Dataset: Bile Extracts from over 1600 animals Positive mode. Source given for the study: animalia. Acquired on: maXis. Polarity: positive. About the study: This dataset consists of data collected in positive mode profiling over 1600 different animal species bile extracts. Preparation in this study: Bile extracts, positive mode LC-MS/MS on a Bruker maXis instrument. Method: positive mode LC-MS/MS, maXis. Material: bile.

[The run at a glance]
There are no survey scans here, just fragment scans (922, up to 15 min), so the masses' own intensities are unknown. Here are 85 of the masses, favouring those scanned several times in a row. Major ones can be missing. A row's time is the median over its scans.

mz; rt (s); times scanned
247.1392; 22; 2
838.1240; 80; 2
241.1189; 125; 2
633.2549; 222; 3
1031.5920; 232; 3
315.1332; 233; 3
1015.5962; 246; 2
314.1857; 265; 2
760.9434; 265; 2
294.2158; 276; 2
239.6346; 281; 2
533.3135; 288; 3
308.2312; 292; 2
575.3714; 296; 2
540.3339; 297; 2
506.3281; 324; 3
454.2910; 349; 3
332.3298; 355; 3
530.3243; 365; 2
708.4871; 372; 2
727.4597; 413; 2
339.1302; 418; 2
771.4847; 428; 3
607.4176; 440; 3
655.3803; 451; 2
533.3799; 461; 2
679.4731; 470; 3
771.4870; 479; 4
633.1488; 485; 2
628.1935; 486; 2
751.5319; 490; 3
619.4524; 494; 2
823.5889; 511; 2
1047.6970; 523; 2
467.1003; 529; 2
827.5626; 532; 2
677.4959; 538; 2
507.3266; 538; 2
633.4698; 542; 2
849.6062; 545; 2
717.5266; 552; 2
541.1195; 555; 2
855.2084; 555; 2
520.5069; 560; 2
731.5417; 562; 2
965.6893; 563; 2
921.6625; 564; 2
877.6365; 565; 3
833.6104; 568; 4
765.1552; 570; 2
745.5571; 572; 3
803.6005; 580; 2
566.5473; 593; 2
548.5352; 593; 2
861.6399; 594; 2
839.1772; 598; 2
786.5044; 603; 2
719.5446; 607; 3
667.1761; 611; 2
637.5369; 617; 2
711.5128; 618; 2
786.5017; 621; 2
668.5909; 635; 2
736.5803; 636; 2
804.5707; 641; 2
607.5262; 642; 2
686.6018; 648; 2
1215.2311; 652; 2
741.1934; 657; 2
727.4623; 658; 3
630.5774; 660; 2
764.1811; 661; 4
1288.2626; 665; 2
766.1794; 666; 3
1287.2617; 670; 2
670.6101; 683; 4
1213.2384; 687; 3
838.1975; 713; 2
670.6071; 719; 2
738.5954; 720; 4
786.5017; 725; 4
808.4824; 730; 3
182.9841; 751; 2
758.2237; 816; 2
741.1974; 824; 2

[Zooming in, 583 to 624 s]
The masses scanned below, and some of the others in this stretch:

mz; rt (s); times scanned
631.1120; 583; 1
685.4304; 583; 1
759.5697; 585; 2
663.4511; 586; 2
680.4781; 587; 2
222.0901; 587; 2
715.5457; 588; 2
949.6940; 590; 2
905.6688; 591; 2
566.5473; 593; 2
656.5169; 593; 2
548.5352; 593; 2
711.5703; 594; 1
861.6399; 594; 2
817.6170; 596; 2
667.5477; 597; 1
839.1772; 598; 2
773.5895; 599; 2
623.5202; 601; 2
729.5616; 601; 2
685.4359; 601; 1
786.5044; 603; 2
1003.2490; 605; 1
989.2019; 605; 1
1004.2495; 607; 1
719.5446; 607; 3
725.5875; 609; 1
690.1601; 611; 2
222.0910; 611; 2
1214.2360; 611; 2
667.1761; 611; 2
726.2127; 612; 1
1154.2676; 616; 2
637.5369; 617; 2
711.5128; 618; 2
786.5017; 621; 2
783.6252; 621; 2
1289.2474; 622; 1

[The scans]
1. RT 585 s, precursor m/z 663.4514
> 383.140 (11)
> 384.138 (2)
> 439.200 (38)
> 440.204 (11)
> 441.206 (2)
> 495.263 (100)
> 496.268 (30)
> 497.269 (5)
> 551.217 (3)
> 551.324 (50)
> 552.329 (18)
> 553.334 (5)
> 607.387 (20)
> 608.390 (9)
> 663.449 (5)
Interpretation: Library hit: Tris(2,4-di-tert-butylphenyl)phosphate; C42H63O4P; [M+H]+; CC(C)(C)c1ccc(OP(=O)(Oc2ccc(C(C)(C)C)cc2C(C)(C)C)Oc2ccc(C(C)(C)C)cc2C(C)(C)C)c(C(C)(C)C)c1. (Organic acids and derivatives / Organic phosphoric acids and derivatives).
Peak formulas, by exact mass:
- 663.449: precursor
- 607.387: C38H56O4P+ (loss of C4H8)
- 495.263: C30H40O4P+ (loss of C12H24)
- 439.200: C26H32O4P+
- 383.140: C22H24O4P+

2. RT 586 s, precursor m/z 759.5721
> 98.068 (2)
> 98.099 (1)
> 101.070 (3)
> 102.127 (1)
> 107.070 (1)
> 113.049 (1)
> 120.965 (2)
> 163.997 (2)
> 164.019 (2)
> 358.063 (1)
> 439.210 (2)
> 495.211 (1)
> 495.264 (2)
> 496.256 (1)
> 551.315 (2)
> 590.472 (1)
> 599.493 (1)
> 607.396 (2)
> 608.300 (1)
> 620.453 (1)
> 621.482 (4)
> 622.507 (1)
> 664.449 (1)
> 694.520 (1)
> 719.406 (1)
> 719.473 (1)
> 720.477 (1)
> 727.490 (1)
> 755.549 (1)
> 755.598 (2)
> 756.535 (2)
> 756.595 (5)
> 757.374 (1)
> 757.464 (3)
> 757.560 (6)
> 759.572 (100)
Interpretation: Small ions: 107.070 C4H11O3+, 102.127 C6H16N+, 101.070 C4H9N2O+.

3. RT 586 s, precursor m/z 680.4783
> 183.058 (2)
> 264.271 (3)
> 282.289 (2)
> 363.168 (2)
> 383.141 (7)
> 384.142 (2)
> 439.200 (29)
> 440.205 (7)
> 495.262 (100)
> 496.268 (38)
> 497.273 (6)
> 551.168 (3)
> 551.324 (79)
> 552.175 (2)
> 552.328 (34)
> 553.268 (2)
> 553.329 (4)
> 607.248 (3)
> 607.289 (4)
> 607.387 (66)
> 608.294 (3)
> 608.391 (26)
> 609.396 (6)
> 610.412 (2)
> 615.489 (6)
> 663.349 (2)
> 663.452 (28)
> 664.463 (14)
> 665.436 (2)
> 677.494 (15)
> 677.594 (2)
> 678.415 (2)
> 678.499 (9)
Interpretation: Comes out with scan 1, and together they fit one molecule, C42H63O4P, as [M+H]+ there and [M+NH4]+ here. [M+NH4]+ of C42H63O4P, probably Tris(2,4-di-tert-butylphenyl)phosphate, CC(C)(C)c1ccc(OP(=O)(Oc2ccc(C(C)(C)C)cc2C(C)(C)C)Oc2ccc(C(C)(C)C)cc2C(C)(C)C)c(C(C)(C)C)c1. (p = 0.79).
Ranked candidates for C42H63O4P [M+NH4]+:
- Tris(2,4-di-tert-butylphenyl)phosphate, CC(C)(C)c1ccc(OP(=O)(Oc2ccc(C(C)(C)C)cc2C(C)(C)C)Oc2ccc(C(C)(C)C)cc2C(C)(C)C)c(C(C)(C)C)c1 (79%)
- something else (21%)
Peak formulas, by exact mass:
- 664.463: C42H65O4P+•
- 663.452: C42H64O4P+ (loss of NH3)
- 607.387: C38H56O4P+ (loss of C4H11N)
- 551.324: C34H48O4P+ (loss of C8H19N)
- 495.262: C30H40O4P+ (loss of C12H27N)
- 439.200: C26H32O4P+
- 383.141: C22H24O4P+

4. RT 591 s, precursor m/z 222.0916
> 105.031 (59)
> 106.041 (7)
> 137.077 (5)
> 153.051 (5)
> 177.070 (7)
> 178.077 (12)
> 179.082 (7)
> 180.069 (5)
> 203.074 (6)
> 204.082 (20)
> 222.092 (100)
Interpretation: Best ion formula, uncertain: C15H12NO+. The call may need more than this one scan.

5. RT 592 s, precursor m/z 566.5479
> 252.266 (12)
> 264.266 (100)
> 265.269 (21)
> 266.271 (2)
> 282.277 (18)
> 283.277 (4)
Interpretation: Level 3: Cer 18:1;O2/18:0 | C36H71NO3 | [M+H]+.
Peak formulas, by exact mass:
- 282.277: C18H36NO+
- 264.266: C18H34N+

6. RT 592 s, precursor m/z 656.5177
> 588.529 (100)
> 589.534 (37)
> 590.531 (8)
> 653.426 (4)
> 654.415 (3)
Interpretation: Likely inorganic or metal-containing ion. (p = 0.80)

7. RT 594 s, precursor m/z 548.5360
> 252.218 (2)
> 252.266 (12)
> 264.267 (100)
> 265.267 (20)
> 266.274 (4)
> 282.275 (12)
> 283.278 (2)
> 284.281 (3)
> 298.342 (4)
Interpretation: The fragments point to ceramide: Cer 18:1;O2/18:0, C36H71NO3, [M+H-H2O]+.
Peak formulas, by exact mass:
- 264.267: C18H34N+

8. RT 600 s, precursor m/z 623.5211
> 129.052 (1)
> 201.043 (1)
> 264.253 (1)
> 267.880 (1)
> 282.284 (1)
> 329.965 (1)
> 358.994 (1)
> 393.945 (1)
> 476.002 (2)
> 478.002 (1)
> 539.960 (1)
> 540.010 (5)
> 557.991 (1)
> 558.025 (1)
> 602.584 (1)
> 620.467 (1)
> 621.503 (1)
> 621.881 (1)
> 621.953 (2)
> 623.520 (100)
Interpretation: Best ion formula, uncertain: C38H71O6+. A better scan would help confirm this.

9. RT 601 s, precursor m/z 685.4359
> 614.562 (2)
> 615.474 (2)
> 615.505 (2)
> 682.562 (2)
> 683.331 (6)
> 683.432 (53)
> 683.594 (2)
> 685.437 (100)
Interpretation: Best ion formula, uncertain: C42H63NaO4P+. This ion alone may not settle the call.

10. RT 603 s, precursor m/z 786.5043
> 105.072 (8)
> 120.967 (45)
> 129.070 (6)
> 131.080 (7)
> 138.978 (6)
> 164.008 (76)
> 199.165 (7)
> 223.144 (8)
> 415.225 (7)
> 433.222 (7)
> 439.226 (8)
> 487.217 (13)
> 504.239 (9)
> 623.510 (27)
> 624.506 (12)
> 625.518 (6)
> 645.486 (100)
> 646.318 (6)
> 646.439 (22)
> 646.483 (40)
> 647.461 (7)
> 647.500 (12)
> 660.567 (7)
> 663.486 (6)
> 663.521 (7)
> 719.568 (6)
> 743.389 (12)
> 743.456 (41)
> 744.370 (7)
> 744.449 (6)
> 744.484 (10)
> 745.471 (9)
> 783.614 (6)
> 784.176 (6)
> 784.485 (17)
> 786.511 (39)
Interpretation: A weak lead: PE 40:9, C45H72NO8P, [M+H]+. (p = 0.60).
Peak formulas, by exact mass:
- 786.511: precursor
- 743.456: C42H66NO8P+•
- 647.500: C43H67O4+ (loss of C2H6NO4P)
- 646.439: C34H65NO8P+ (loss of C11H8)
- 645.486: C43H65O4+ (loss of C2H8NO4P)
- 223.144: C10H24O3P+
- 138.978: C2H4O5P+
- 129.070: C10H9+

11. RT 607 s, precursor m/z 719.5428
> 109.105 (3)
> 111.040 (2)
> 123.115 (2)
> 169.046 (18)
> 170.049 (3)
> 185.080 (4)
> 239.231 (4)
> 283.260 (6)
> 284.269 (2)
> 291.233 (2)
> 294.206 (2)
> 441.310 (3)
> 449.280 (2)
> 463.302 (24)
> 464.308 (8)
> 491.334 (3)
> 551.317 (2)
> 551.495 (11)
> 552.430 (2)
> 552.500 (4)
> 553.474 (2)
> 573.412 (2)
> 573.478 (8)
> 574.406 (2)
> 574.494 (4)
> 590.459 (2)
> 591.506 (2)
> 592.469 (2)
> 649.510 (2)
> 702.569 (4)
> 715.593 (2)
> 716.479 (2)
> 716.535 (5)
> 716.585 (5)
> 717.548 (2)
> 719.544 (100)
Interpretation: Best ion formula, uncertain: C41H76NaO8+. (p = 0.54).
Ranked candidates for C41H76O8 [M+Na]+:
- 2,3-diacetyloxypropyl 12-hexadecanoyloxyoctadecanoate, CCCCCCCCCCCCCCCC(=O)OC(CCCCCC)CCCCCCCCCCC(=O)OCC(COC(C)=O)OC(C)=O (15%)
- CCCCCCCCCCCCCCCC(=O)OCC(COC(=O)CCCCCCCCCCCCCCC)OC(=O)CCCC(=O)OC (4%)
- something else (81%)
Peak formulas, by exact mass:
- 719.544: precursor
- 573.412: C33H58NaO6+ (loss of C8H18O2)
- 491.334: C27H48NaO6+
- 463.302: C25H44NaO6+
- 291.233: C19H31O2+
- 283.260: C18H35O2+
- 185.080: C9H13O4+
- 169.046: C6H10NaO4+

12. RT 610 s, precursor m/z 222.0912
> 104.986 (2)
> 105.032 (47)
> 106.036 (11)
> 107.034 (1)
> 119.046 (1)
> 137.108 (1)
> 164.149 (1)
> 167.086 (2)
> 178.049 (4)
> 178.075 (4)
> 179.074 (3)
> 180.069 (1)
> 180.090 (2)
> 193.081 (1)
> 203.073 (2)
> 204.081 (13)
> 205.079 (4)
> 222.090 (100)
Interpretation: Best ion formula, uncertain: C15H12NO+. The call may need more than this one scan.

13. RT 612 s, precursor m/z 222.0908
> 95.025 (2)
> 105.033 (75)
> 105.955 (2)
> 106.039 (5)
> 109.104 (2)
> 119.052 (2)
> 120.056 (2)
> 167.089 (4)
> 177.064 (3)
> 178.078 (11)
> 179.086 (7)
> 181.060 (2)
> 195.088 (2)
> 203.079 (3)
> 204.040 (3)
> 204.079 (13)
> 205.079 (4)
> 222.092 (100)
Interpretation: Best ion formula, uncertain: C15H12NO+. The call may need more than this one scan. (p = 0.73).
Ranked candidates for C15H11NO [M+H]+:
- 2,5-Diphenyloxazole, c1ccc(-c2cnc(-c3ccccc3)o2)cc1 (30%)
- 3-phenylisochromen-1-imine, N=c1oc(-c2ccccc2)cc2ccccc12 (5%)
- 3-oxo-2,3-diphenylpropanenitrile, N#CC(C(=O)c1ccccc1)c1ccccc1 (5%)
- something else (60%)
Peak formulas, by exact mass:
- 222.092: precursor
- 204.079: C15H10N+ (loss of H2O)
- 179.086: C14H11+ (loss of HNCO)
- 178.078: C14H10+•
- 105.033: C7H5O+ (loss of C8H7N)

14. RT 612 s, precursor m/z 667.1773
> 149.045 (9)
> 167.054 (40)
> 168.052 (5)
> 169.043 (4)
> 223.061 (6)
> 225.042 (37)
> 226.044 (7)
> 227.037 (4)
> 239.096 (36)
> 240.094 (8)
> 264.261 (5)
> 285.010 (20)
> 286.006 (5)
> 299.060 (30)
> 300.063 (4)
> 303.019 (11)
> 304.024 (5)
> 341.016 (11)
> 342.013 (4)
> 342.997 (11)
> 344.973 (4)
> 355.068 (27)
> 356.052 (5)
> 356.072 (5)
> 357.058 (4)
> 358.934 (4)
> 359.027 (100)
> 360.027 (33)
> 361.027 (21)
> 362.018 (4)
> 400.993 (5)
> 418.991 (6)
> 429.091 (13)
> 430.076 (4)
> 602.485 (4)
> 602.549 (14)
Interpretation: Likely siloxane background ion. (p = 0.95)

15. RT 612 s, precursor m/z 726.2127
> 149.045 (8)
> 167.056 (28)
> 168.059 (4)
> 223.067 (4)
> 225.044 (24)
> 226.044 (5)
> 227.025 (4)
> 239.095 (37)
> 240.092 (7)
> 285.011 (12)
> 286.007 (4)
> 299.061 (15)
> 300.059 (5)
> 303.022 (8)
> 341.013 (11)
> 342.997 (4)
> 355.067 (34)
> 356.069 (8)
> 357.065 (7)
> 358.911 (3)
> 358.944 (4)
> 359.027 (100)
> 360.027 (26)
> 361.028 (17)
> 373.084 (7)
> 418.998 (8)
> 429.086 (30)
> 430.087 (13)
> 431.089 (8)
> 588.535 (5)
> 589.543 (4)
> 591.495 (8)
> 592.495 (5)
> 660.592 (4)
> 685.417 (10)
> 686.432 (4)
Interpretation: Likely siloxane background ion. (p = 0.95)

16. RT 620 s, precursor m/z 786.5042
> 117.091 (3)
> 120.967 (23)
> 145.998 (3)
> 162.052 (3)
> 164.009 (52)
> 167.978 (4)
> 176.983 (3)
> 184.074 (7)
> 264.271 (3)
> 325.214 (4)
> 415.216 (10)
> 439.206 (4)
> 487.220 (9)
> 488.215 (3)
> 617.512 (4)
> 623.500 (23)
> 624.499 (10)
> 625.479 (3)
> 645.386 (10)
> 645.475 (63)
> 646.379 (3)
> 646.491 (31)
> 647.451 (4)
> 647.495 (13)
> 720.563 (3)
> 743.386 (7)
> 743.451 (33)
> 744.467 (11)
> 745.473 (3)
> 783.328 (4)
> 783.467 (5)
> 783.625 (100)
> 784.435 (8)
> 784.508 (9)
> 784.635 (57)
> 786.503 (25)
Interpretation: Best ion formula, uncertain: C43H74NNaO8P+. (p = 0.61).
Peak formulas, by exact mass:
- 786.503: precursor
- 744.467: C41H70NaO8P+•
- 743.451: C40H67NNaO8P+•
- 624.499: C40H66NO4+ (loss of C3H8NaO4P)
- 487.220: C25H37NaO6P+
- 120.967: C2H2O4P+

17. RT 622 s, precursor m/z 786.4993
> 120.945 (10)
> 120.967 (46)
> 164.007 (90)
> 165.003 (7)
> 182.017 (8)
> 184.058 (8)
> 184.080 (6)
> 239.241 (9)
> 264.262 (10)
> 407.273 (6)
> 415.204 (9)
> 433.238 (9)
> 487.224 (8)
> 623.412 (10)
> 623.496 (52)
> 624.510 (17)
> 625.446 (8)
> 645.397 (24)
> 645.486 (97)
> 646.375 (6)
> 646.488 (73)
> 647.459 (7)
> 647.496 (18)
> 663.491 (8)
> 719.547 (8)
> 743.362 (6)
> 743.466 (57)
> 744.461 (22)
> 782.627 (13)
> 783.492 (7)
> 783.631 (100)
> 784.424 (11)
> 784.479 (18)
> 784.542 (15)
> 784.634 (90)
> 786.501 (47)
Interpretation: Best ion formula, uncertain: C43H74NNaO8P+.

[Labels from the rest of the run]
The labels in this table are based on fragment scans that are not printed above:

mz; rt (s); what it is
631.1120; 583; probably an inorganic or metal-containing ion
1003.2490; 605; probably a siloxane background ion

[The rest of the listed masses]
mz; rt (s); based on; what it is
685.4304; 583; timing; probably [M+Na]+ of the molecule that gives 663.4511 (putatively Tris(2,4-di-tert-butylphenyl)phosphate), usually a lab contaminant
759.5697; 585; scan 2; unknown
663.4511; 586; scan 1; putatively Tris(2,4-di-tert-butylphenyl)phosphate, C42H63O4P [M+H]+, usually a lab contaminant
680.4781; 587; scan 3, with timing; probably [M+NH4]+ of the molecule that gives 663.4511 (putatively Tris(2,4-di-tert-butylphenyl)phosphate), usually a lab contaminant
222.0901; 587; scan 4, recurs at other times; tentatively C15H12NO+ (perhaps background, or a peak's tail)
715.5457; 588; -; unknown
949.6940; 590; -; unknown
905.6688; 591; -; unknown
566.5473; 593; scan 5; Cer 18:1;O2/18:0, C36H71NO3 [M+H]+
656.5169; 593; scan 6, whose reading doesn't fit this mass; unknown
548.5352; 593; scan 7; Cer 18:1;O2/18:0, C36H71NO3 [M+H-H2O]+
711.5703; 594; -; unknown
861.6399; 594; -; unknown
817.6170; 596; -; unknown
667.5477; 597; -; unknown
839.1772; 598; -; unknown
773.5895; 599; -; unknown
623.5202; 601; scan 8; tentatively C38H71O6+
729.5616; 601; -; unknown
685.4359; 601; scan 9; tentatively C42H63NaO4P+
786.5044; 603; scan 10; tentatively PE 40:9, C45H72NO8P [M+H]+
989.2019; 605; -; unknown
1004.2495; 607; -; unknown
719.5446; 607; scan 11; tentatively C41H76NaO8+
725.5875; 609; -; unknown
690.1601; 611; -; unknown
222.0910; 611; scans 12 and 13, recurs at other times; tentatively C15H12NO+ (perhaps background, or a peak's tail)
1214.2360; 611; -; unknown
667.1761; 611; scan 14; probably a siloxane background ion
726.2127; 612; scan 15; probably a siloxane background ion
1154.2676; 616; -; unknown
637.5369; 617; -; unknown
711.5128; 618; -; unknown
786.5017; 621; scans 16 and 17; tentatively C43H74NNaO8P+
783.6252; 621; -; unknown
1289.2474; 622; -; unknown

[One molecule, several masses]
- At 586 s, 3 masses probably come from one molecule, putatively Tris(2,4-di-tert-butylphenyl)phosphate (C42H63O4P), usually a lab contaminant: 663.4511 [M+H]+, 685.4304 [M+Na]+ and 680.4781 [M+NH4]+.